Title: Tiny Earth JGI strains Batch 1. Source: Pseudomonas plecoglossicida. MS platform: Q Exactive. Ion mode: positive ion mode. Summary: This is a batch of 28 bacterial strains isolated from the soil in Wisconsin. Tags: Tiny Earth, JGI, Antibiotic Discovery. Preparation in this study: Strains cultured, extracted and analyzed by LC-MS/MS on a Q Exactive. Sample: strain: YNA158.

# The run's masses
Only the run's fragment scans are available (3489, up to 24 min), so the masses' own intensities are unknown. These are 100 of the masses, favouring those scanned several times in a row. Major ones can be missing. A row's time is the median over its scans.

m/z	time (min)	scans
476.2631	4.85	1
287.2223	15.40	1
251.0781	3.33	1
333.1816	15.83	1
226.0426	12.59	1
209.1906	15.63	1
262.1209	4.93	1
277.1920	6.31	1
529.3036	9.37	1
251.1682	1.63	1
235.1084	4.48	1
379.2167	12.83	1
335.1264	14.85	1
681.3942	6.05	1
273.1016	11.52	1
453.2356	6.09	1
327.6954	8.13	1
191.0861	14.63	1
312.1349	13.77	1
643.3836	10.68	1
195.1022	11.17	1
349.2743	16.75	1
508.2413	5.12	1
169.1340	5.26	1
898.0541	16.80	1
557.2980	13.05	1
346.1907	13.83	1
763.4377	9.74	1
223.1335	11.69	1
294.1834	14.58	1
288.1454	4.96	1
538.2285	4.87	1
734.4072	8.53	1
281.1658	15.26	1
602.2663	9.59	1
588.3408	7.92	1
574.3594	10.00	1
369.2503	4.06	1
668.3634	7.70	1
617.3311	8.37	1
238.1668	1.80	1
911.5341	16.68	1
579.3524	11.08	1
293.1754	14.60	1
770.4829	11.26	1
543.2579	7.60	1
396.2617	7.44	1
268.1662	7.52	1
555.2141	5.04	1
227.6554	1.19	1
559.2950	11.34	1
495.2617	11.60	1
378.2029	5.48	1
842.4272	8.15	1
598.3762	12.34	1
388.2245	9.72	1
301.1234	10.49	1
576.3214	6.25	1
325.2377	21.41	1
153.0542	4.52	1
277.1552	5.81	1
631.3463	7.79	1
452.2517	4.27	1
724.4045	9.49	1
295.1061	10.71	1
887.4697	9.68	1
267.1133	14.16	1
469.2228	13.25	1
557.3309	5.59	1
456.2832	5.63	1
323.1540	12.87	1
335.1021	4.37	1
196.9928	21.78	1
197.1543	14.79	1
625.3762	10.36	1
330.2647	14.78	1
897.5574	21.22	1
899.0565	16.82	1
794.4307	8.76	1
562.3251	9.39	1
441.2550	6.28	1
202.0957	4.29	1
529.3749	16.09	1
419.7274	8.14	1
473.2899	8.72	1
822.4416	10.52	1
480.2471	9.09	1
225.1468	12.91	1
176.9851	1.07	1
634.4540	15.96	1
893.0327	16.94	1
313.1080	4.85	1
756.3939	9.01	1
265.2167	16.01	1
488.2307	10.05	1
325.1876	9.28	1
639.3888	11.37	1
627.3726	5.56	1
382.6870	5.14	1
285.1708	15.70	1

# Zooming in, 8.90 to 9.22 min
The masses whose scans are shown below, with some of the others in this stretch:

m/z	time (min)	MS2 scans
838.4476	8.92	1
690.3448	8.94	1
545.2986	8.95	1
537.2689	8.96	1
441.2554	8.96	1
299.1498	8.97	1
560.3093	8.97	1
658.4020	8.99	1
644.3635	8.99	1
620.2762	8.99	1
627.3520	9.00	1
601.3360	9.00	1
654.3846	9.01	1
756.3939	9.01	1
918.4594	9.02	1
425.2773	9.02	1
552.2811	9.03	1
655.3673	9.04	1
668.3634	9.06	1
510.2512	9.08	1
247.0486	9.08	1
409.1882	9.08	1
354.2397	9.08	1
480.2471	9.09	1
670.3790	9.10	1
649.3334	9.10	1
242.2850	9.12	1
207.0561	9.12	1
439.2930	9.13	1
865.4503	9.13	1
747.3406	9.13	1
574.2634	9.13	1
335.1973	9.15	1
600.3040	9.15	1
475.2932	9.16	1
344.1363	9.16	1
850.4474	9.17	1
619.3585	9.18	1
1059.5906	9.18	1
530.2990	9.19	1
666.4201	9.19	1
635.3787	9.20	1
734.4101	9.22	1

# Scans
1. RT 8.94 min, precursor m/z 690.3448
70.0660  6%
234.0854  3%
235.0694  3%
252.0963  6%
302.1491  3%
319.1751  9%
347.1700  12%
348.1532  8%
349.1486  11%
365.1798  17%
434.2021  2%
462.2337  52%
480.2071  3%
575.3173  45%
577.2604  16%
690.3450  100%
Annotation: Ion C30H49N7NaO10+, likely [M+Na]+ of C30H49N7O10; structure open.
Peak formulas, by exact mass: m/z 70.0660 C4H8N+; m/z 234.0854 C9H13N3NaO3+; m/z 235.0694 C9H12N2NaO4+; m/z 252.0963 C9H15N3NaO4+; m/z 302.1491 C14H21N3NaO3+; m/z 319.1751 C14H24N4NaO3+; m/z 347.1700 C15H24N4NaO4+; m/z 575.3173 C26H44N6NaO7+; m/z 577.2604 C24H38N6NaO9+; m/z 690.3450 C30H49N7NaO10+ precursor

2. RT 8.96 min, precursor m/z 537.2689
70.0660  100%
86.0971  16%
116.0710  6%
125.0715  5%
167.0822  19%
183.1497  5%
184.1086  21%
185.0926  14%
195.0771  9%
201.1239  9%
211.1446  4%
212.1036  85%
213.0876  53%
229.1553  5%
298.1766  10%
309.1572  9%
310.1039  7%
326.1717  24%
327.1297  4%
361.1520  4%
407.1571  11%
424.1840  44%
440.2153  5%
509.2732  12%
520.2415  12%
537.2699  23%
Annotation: Ion C24H37N6O8+, likely [M+H]+ of C24H36N6O8; structure open. Class: Peptidomimetics.
Peak formulas, by exact mass: m/z 70.0660 C4H8N+; m/z 86.0971 C5H12N+; m/z 116.0710 C5H10NO2+; m/z 125.0715 C6H9N2O+; m/z 167.0822 C8H11N2O2+; m/z 183.1497 C10H19N2O+; m/z 184.1086 C8H14N3O2+; m/z 185.0926 C8H13N2O3+; m/z 195.0771 C9H11N2O3+; m/z 201.1239 C9H17N2O3+; m/z 211.1446 C11H19N2O2+; m/z 212.1036 C9H14N3O3+; m/z 213.0876 C9H13N2O4+; m/z 229.1553 C11H21N2O3+; m/z 298.1766 C14H24N3O4+; m/z 309.1572 C14H21N4O4+; m/z 310.1039 C13H16N3O6+; m/z 326.1717 C15H24N3O5+; m/z 361.1520 C17H21N4O5+; m/z 407.1571 C18H23N4O7+; m/z 424.1840 C18H26N5O7+; m/z 440.2153 C19H30N5O7+ (loss of C5H7NO); m/z 509.2732 C23H37N6O7+ (loss of CO); m/z 520.2415 C24H34N5O8+ (loss of NH3); m/z 537.2699 C24H37N6O8+ precursor

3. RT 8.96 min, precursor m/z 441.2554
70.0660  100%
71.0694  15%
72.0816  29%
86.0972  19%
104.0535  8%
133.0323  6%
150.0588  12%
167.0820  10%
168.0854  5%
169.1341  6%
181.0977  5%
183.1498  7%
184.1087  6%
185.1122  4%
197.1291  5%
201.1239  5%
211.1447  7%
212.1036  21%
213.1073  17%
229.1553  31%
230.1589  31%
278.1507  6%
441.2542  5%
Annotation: Ion C20H34N5O6+, likely [M+H]+ of C20H33N5O6; structure open. The selected precursor is its M+1 isotope peak.

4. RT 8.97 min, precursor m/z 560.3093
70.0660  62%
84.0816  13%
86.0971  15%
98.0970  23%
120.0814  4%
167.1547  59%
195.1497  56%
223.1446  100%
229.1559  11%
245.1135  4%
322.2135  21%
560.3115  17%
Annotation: Best ion formula, uncertain: C28H42N5O7+.
Peak formulas, by exact mass: m/z 70.0660 C4H8N+; m/z 84.0816 C5H10N+; m/z 86.0971 C5H12N+; m/z 98.0970 C6H12N+; m/z 120.0814 C8H10N+; m/z 167.1547 C10H19N2+; m/z 195.1497 C11H19N2O+; m/z 223.1446 C12H19N2O2+; m/z 229.1559 C11H21N2O3+; m/z 245.1135 C10H17N2O5+; m/z 322.2135 C17H28N3O3+; m/z 560.3115 C28H42N5O7+ precursor

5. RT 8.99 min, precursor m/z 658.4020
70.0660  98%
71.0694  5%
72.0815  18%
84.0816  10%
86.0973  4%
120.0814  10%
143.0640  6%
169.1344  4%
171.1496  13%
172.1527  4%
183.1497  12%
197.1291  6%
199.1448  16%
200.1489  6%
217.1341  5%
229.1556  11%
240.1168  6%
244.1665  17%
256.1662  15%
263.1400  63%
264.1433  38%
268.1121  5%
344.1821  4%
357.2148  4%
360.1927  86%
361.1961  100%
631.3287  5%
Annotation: Ion C34H53N6O7+, likely [M+H]+ of C34H52N6O7; structure open. The selected precursor is its M+1 isotope peak.

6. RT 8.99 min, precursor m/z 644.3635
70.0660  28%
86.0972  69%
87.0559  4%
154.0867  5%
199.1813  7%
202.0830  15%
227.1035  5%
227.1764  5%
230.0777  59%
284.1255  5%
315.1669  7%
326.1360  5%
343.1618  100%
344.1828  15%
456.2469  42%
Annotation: Ion C28H50N7O10+, likely [M+H]+ of C28H49N7O10; structure open.
Peak formulas, by exact mass: m/z 70.0660 C4H8N+; m/z 86.0972 C5H12N+; m/z 87.0559 C3H7N2O+; m/z 154.0867 C8H12NO2+; m/z 199.1813 C11H23N2O+; m/z 202.0830 C7H12N3O4+; m/z 227.1035 C10H15N2O4+; m/z 227.1764 C12H23N2O2+; m/z 230.0777 C8H12N3O5+; m/z 326.1360 C14H20N3O6+; m/z 344.1828 C15H26N3O6+; m/z 456.2469 C20H34N5O7+

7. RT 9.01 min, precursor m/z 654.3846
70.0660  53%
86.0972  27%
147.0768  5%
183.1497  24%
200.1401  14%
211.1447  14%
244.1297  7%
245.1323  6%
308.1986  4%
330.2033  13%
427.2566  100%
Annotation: Ion C30H52N7O9+, likely [M+H]+ of C30H51N7O9; structure open. Class: Polypeptides.
Ranked candidates for C30H51N7O9 [M+H]+: CCC(C)C(NC(=O)C(N)CC(N)=O)C(=O)N1CCCC1C(=O)N1CCCC1C(=O)NC(CC(C)C)C(=O)NC(C(=O)O)C(C)O, p=0.52; CC(C)CC(NC(=O)C1CCCN1C(=O)C1CCCN1C(=O)C(CC(C)C)NC(=O)C(N)CC(N)=O)C(=O)NC(C(=O)O)C(C)O, p=0.06; CCC(C)C(NC(=O)C1CCCN1C(=O)C1CCCN1C(=O)C(NC(=O)C(N)CC(N)=O)C(C)CC)C(=O)NC(C(=O)O)C(C)O (in silico), p=0.03; something else, p=0.39
Peak formulas, by exact mass: m/z 70.0660 C4H8N+; m/z 86.0972 C5H12N+; m/z 147.0768 C5H11N2O3+; m/z 183.1497 C10H19N2O+; m/z 200.1401 C9H18N3O2+; m/z 211.1447 C11H19N2O2+; m/z 244.1297 C10H18N3O4+; m/z 308.1986 C16H26N3O3+; m/z 330.2033 C15H28N3O5+; m/z 427.2566 C20H35N4O6+

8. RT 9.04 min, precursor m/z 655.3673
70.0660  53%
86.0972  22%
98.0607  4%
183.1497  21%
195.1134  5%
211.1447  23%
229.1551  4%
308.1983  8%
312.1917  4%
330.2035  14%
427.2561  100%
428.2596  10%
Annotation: Ion C30H51N6O10+, likely [M+H]+ of C30H50N6O10; structure open.
Peak formulas, by exact mass: m/z 70.0660 C4H8N+; m/z 86.0972 C5H12N+; m/z 98.0607 C5H8NO+; m/z 183.1497 C10H19N2O+; m/z 195.1134 C10H15N2O2+; m/z 211.1447 C11H19N2O2+; m/z 229.1551 C11H21N2O3+; m/z 308.1983 C16H26N3O3+; m/z 330.2035 C15H28N3O5+

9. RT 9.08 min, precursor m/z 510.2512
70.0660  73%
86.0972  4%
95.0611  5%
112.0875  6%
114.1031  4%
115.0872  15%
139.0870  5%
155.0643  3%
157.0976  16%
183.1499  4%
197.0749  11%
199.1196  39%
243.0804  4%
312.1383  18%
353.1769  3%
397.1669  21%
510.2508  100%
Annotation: Small ions: 157.0976 C7H13N2O2+, 139.0870 C7H11N2O+, 115.0872 C5H11N2O+, 114.1031 C5H12N3+, 112.0875 C5H10N3+, 95.0611 C5H7N2+. No formula scored well. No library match.

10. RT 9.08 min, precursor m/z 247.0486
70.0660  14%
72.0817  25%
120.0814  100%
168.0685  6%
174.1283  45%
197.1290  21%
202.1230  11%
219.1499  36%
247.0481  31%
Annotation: Composition C13H8N2NaO2+; not identified further. Another ion of the same compound would help confirm this. Much of the strong signal is not assigned to this ion.

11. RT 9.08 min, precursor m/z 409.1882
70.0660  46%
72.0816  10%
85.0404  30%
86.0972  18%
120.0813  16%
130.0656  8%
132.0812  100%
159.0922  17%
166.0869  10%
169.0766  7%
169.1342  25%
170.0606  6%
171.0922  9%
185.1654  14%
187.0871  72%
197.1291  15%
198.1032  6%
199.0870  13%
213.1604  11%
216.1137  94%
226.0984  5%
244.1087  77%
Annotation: Composition C22H25N4O4+; not identified further. Class: Carboxylic acids and derivatives.
Peak formulas, by exact mass: m/z 70.0660 C4H8N+; m/z 72.0816 C4H10N+; m/z 85.0404 C3H5N2O+; m/z 86.0972 C5H12N+; m/z 120.0813 C8H10N+; m/z 130.0656 C9H8N+; m/z 132.0812 C9H10N+; m/z 159.0922 C10H11N2+; m/z 166.0869 C9H12NO2+; m/z 169.0766 C11H9N2+; m/z 169.1342 C9H17N2O+; m/z 170.0606 C11H8NO+; m/z 171.0922 C11H11N2+; m/z 187.0871 C11H11N2O+; m/z 197.1291 C10H17N2O2+; m/z 198.1032 C12H12N3+; m/z 199.0870 C12H11N2O+; m/z 216.1137 C12H14N3O+; m/z 226.0984 C13H12N3O+; m/z 244.1087 C13H14N3O2+

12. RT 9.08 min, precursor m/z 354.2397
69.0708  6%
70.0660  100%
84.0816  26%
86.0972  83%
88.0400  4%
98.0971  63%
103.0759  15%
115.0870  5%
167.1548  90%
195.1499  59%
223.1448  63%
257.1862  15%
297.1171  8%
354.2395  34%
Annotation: Ion C18H32N3O4+, likely [M+H]+ of C18H31N3O4; structure open. Class: Carboxylic acids and derivatives.
Peak formulas, by exact mass: m/z 69.0708 C5H9+; m/z 70.0660 C4H8N+; m/z 84.0816 C5H10N+; m/z 86.0972 C5H12N+; m/z 88.0400 C3H6NO2+; m/z 98.0971 C6H12N+; m/z 103.0759 C5H11O2+; m/z 115.0870 C5H11N2O+; m/z 167.1548 C10H19N2+; m/z 195.1499 C11H19N2O+; m/z 223.1448 C12H19N2O2+; m/z 257.1862 C13H25N2O3+ (loss of C5H7NO); m/z 354.2395 C18H32N3O4+ precursor

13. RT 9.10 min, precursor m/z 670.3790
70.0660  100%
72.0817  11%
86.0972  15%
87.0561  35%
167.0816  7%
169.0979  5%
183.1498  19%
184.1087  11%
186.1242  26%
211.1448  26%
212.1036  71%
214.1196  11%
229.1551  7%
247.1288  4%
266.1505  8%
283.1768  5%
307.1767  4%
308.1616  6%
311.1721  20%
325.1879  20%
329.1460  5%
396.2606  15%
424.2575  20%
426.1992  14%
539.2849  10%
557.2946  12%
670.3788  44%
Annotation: Best ion formula, uncertain: C30H52N7O10+.
Peak formulas, by exact mass: m/z 70.0660 C4H8N+; m/z 72.0817 C4H10N+; m/z 86.0972 C5H12N+; m/z 87.0561 C3H7N2O+; m/z 167.0816 C8H11N2O2+; m/z 169.0979 C8H13N2O2+; m/z 183.1498 C10H19N2O+; m/z 184.1087 C8H14N3O2+; m/z 186.1242 C8H16N3O2+; m/z 211.1448 C11H19N2O2+; m/z 212.1036 C9H14N3O3+; m/z 214.1196 C9H16N3O3+; m/z 229.1551 C11H21N2O3+; m/z 247.1288 C10H19N2O5+; m/z 266.1505 C13H20N3O3+; m/z 308.1616 C15H22N3O4+; m/z 325.1879 C15H25N4O4+; m/z 396.2606 C18H38NO8+; m/z 424.2575 C20H34N5O5+; m/z 426.1992 C18H28N5O7+; m/z 539.2849 C24H39N6O8+; m/z 557.2946 C24H41N6O9+; m/z 670.3788 C30H52N7O10+ precursor

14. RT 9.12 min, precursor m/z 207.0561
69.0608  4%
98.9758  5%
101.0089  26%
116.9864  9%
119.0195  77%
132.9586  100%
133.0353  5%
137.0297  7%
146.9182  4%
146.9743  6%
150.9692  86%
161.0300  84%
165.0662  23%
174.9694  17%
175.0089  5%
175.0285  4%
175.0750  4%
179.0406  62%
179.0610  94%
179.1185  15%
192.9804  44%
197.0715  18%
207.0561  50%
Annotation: Best ion formula, uncertain: C13H7N2O+. Much of the strong signal is not assigned to this ion.

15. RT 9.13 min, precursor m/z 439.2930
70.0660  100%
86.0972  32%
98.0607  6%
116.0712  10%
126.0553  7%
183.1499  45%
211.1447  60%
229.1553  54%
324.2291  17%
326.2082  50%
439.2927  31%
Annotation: Ion C22H39N4O5+, likely [M+H]+ of C22H38N4O5; structure open. Class: Polypeptides.
Ranked candidates for C22H38N4O5 [M+H]+: CC(C)CC(N)C(=O)N1CCCC1C(=O)N1CCCC1C(=O)NC(CC(C)C)C(=O)O, p=0.04; CCC(C)C(NC(=O)C1CCCN1C(=O)C1CCCN1C(=O)C(N)CC(C)C)C(=O)O (in silico), p=0.04; CCC(C)C(N)C(=O)N1CCCC1C(=O)N1CCCC1C(=O)NC(C(=O)O)C(C)CC (in silico), p=0.03; CCC(C)C(N)C(=O)N1CCCC1C(=O)N1CCCC1C(=O)NC(CC(C)C)C(=O)O (in silico), p=0.03; something else, p=0.86
Peak formulas, by exact mass: m/z 70.0660 C4H8N+; m/z 86.0972 C5H12N+; m/z 98.0607 C5H8NO+; m/z 116.0712 C5H10NO2+; m/z 126.0553 C6H8NO2+; m/z 183.1499 C10H19N2O+; m/z 211.1447 C11H19N2O2+; m/z 229.1553 C11H21N2O3+; m/z 324.2291 C17H30N3O3+; m/z 326.2082 C16H28N3O4+; m/z 439.2927 C22H39N4O5+ precursor

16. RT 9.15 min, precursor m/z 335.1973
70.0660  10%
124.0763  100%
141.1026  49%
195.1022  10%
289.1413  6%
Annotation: Ion C18H27N2O4+, likely [M+H]+ of C18H26N2O4; structure open.
Peak formulas, by exact mass: m/z 70.0660 C4H8N+; m/z 124.0763 C7H10NO+; m/z 141.1026 C7H13N2O+; m/z 195.1022 C11H15O3+

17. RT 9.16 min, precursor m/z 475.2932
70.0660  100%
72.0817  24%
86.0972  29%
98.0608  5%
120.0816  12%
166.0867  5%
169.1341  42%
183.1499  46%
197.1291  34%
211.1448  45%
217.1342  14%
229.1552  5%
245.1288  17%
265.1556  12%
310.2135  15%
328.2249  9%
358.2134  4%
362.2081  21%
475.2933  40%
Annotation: Ion C25H39N4O5+, likely [M+H]+ of C25H38N4O5; structure open. Class: Polypeptides.
Ranked candidates for C25H38N4O5 [M+H]+: CC(C)CC(NC(=O)C1CCCN1C(=O)C(N)C(C)C)C(=O)NC(Cc1ccccc1)C(=O)O (in silico), p=0.09; CCC(C)C(NC(=O)C1CCCN1C(=O)C(N)C(C)C)C(=O)NC(Cc1ccccc1)C(=O)O (in silico), p=0.04; something else, p=0.87
Peak formulas, by exact mass: m/z 70.0660 C4H8N+; m/z 72.0817 C4H10N+; m/z 86.0972 C5H12N+; m/z 98.0608 C5H8NO+; m/z 120.0816 C8H10N+; m/z 166.0867 C9H12NO2+; m/z 169.1341 C9H17N2O+; m/z 183.1499 C10H19N2O+; m/z 197.1291 C10H17N2O2+; m/z 211.1448 C11H19N2O2+; m/z 217.1342 C13H17N2O+; m/z 229.1552 C11H21N2O3+; m/z 245.1288 C14H17N2O2+; m/z 265.1556 C14H21N2O3+; m/z 310.2135 C16H28N3O3+; m/z 328.2249 C16H30N3O4+; m/z 358.2134 C20H28N3O3+; m/z 362.2081 C19H28N3O4+; m/z 475.2933 C25H39N4O5+ precursor

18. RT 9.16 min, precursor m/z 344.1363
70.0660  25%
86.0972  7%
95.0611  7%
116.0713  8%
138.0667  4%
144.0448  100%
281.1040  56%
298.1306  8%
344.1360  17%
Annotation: Ion C16H18N5O4+, likely [M+H]+ of C16H17N5O4; structure open.
Peak formulas, by exact mass: m/z 70.0660 C4H8N+; m/z 86.0972 C5H12N+; m/z 95.0611 C5H7N2+; m/z 116.0713 C5H10NO2+; m/z 138.0667 C6H8N3O+; m/z 144.0448 C9H6NO+; m/z 281.1040 C15H13N4O2+ (loss of CH5NO2); m/z 298.1306 C15H16N5O2+ (loss of CH2O2); m/z 344.1360 C16H18N5O4+ precursor

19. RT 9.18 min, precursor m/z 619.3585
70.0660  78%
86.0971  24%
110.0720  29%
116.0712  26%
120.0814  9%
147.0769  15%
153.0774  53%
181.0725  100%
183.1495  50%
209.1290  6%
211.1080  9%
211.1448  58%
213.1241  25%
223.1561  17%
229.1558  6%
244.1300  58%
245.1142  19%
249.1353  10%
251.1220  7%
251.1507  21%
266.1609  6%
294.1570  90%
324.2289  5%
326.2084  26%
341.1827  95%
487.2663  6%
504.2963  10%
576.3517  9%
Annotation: Ion C29H47N8O7+, likely [M+H]+ of C29H46N8O7; structure open.
Peak formulas, by exact mass: m/z 70.0660 C4H8N+; m/z 86.0971 C5H12N+; m/z 110.0720 C5H8N3+; m/z 116.0712 C5H10NO2+; m/z 120.0814 C8H10N+; m/z 147.0769 C5H11N2O3+; m/z 153.0774 C6H9N4O+; m/z 181.0725 C7H9N4O2+; m/z 183.1495 C10H19N2O+; m/z 209.1290 C11H17N2O2+; m/z 211.1080 C10H15N2O3+; m/z 211.1448 C11H19N2O2+; m/z 213.1241 C10H17N2O3+; m/z 223.1561 C11H19N4O+; m/z 229.1558 C11H21N2O3+; m/z 244.1300 C10H18N3O4+; m/z 245.1142 C10H17N2O5+; m/z 249.1353 C12H17N4O2+; m/z 266.1609 C11H24NO6+; m/z 294.1570 C13H20N5O3+; m/z 324.2289 C17H30N3O3+; m/z 326.2084 C16H28N3O4+; m/z 341.1827 C15H25N4O5+; m/z 576.3517 C28H46N7O6+ (loss of HNCO)

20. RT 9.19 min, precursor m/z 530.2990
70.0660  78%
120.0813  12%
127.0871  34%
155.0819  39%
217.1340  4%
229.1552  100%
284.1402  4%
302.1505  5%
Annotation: Ion C27H40N5O6+, likely [M+H]+ of C27H39N5O6; structure open. Class: Polypeptides.
Ranked candidates for C27H39N5O6 [M+H]+: CCC(C)C(NC(=O)C1CCCN1C(=O)C(Cc1ccccc1)NC(=O)C1CCCN1C(=O)CN)C(=O)O, p=0.49; CC(C)CC(NC(=O)C1CCCN1C(=O)C(Cc1ccccc1)NC(=O)C1CCCN1C(=O)CN)C(=O)O, p=0.21; something else, p=0.30
Peak formulas, by exact mass: m/z 70.0660 C4H8N+; m/z 120.0813 C8H10N+; m/z 127.0871 C6H11N2O+; m/z 155.0819 C7H11N2O2+; m/z 217.1340 C13H17N2O+; m/z 229.1552 C11H21N2O3+; m/z 284.1402 C16H18N3O2+; m/z 302.1505 C16H20N3O3+

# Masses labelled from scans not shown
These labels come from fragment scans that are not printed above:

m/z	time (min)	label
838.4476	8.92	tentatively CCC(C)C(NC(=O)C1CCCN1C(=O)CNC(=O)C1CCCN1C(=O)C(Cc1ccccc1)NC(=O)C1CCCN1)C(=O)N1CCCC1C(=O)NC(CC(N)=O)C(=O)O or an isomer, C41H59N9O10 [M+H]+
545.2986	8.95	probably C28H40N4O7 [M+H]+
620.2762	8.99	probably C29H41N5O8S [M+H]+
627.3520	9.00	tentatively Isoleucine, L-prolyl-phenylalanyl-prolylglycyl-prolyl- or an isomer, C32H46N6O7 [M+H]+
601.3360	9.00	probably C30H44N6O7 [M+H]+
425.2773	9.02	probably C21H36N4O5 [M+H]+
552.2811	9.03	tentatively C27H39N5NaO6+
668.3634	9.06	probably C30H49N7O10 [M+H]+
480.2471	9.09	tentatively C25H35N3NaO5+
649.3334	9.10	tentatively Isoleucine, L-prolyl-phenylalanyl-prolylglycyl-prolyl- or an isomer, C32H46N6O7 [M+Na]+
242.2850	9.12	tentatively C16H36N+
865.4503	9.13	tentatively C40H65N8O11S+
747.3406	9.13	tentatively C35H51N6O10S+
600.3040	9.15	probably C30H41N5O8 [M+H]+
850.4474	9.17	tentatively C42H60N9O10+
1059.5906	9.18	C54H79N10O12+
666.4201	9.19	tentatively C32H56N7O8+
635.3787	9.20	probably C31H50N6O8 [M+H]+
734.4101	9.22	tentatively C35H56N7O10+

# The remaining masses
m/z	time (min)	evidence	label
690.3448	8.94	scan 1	probably C30H49N7O10 [M+Na]+
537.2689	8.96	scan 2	probably C24H36N6O8 [M+H]+
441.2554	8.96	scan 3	perhaps an isotope peak of C20H34N5O6+
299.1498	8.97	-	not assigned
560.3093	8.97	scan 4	tentatively C28H42N5O7+
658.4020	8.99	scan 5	perhaps an isotope peak of C34H53N6O7+
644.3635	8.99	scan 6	probably C28H49N7O10 [M+H]+
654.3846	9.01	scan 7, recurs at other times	probably C30H51N7O9 [M+H]+ (perhaps background, or a peak's tail)
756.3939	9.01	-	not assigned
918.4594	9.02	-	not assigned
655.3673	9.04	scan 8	probably C30H50N6O10 [M+H]+
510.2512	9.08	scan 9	not assigned
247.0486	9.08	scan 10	probably C13H8N2NaO2+ (the spectrum may be mixed)
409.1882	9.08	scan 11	C22H25N4O4+
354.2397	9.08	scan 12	probably C18H31N3O4 [M+H]+
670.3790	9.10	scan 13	tentatively C30H52N7O10+
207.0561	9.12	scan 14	tentatively C13H7N2O+ (the spectrum may be mixed)
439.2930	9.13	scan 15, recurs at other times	probably C22H38N4O5 [M+H]+ (perhaps background, or a peak's tail)
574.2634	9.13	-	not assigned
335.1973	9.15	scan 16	probably C18H26N2O4 [M+H]+
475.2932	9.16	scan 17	probably C25H38N4O5 [M+H]+
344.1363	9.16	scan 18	probably C16H17N5O4 [M+H]+
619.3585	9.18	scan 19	probably C29H46N8O7 [M+H]+
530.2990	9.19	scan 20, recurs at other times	probably C27H39N5O6 [M+H]+ (perhaps background, or a peak's tail)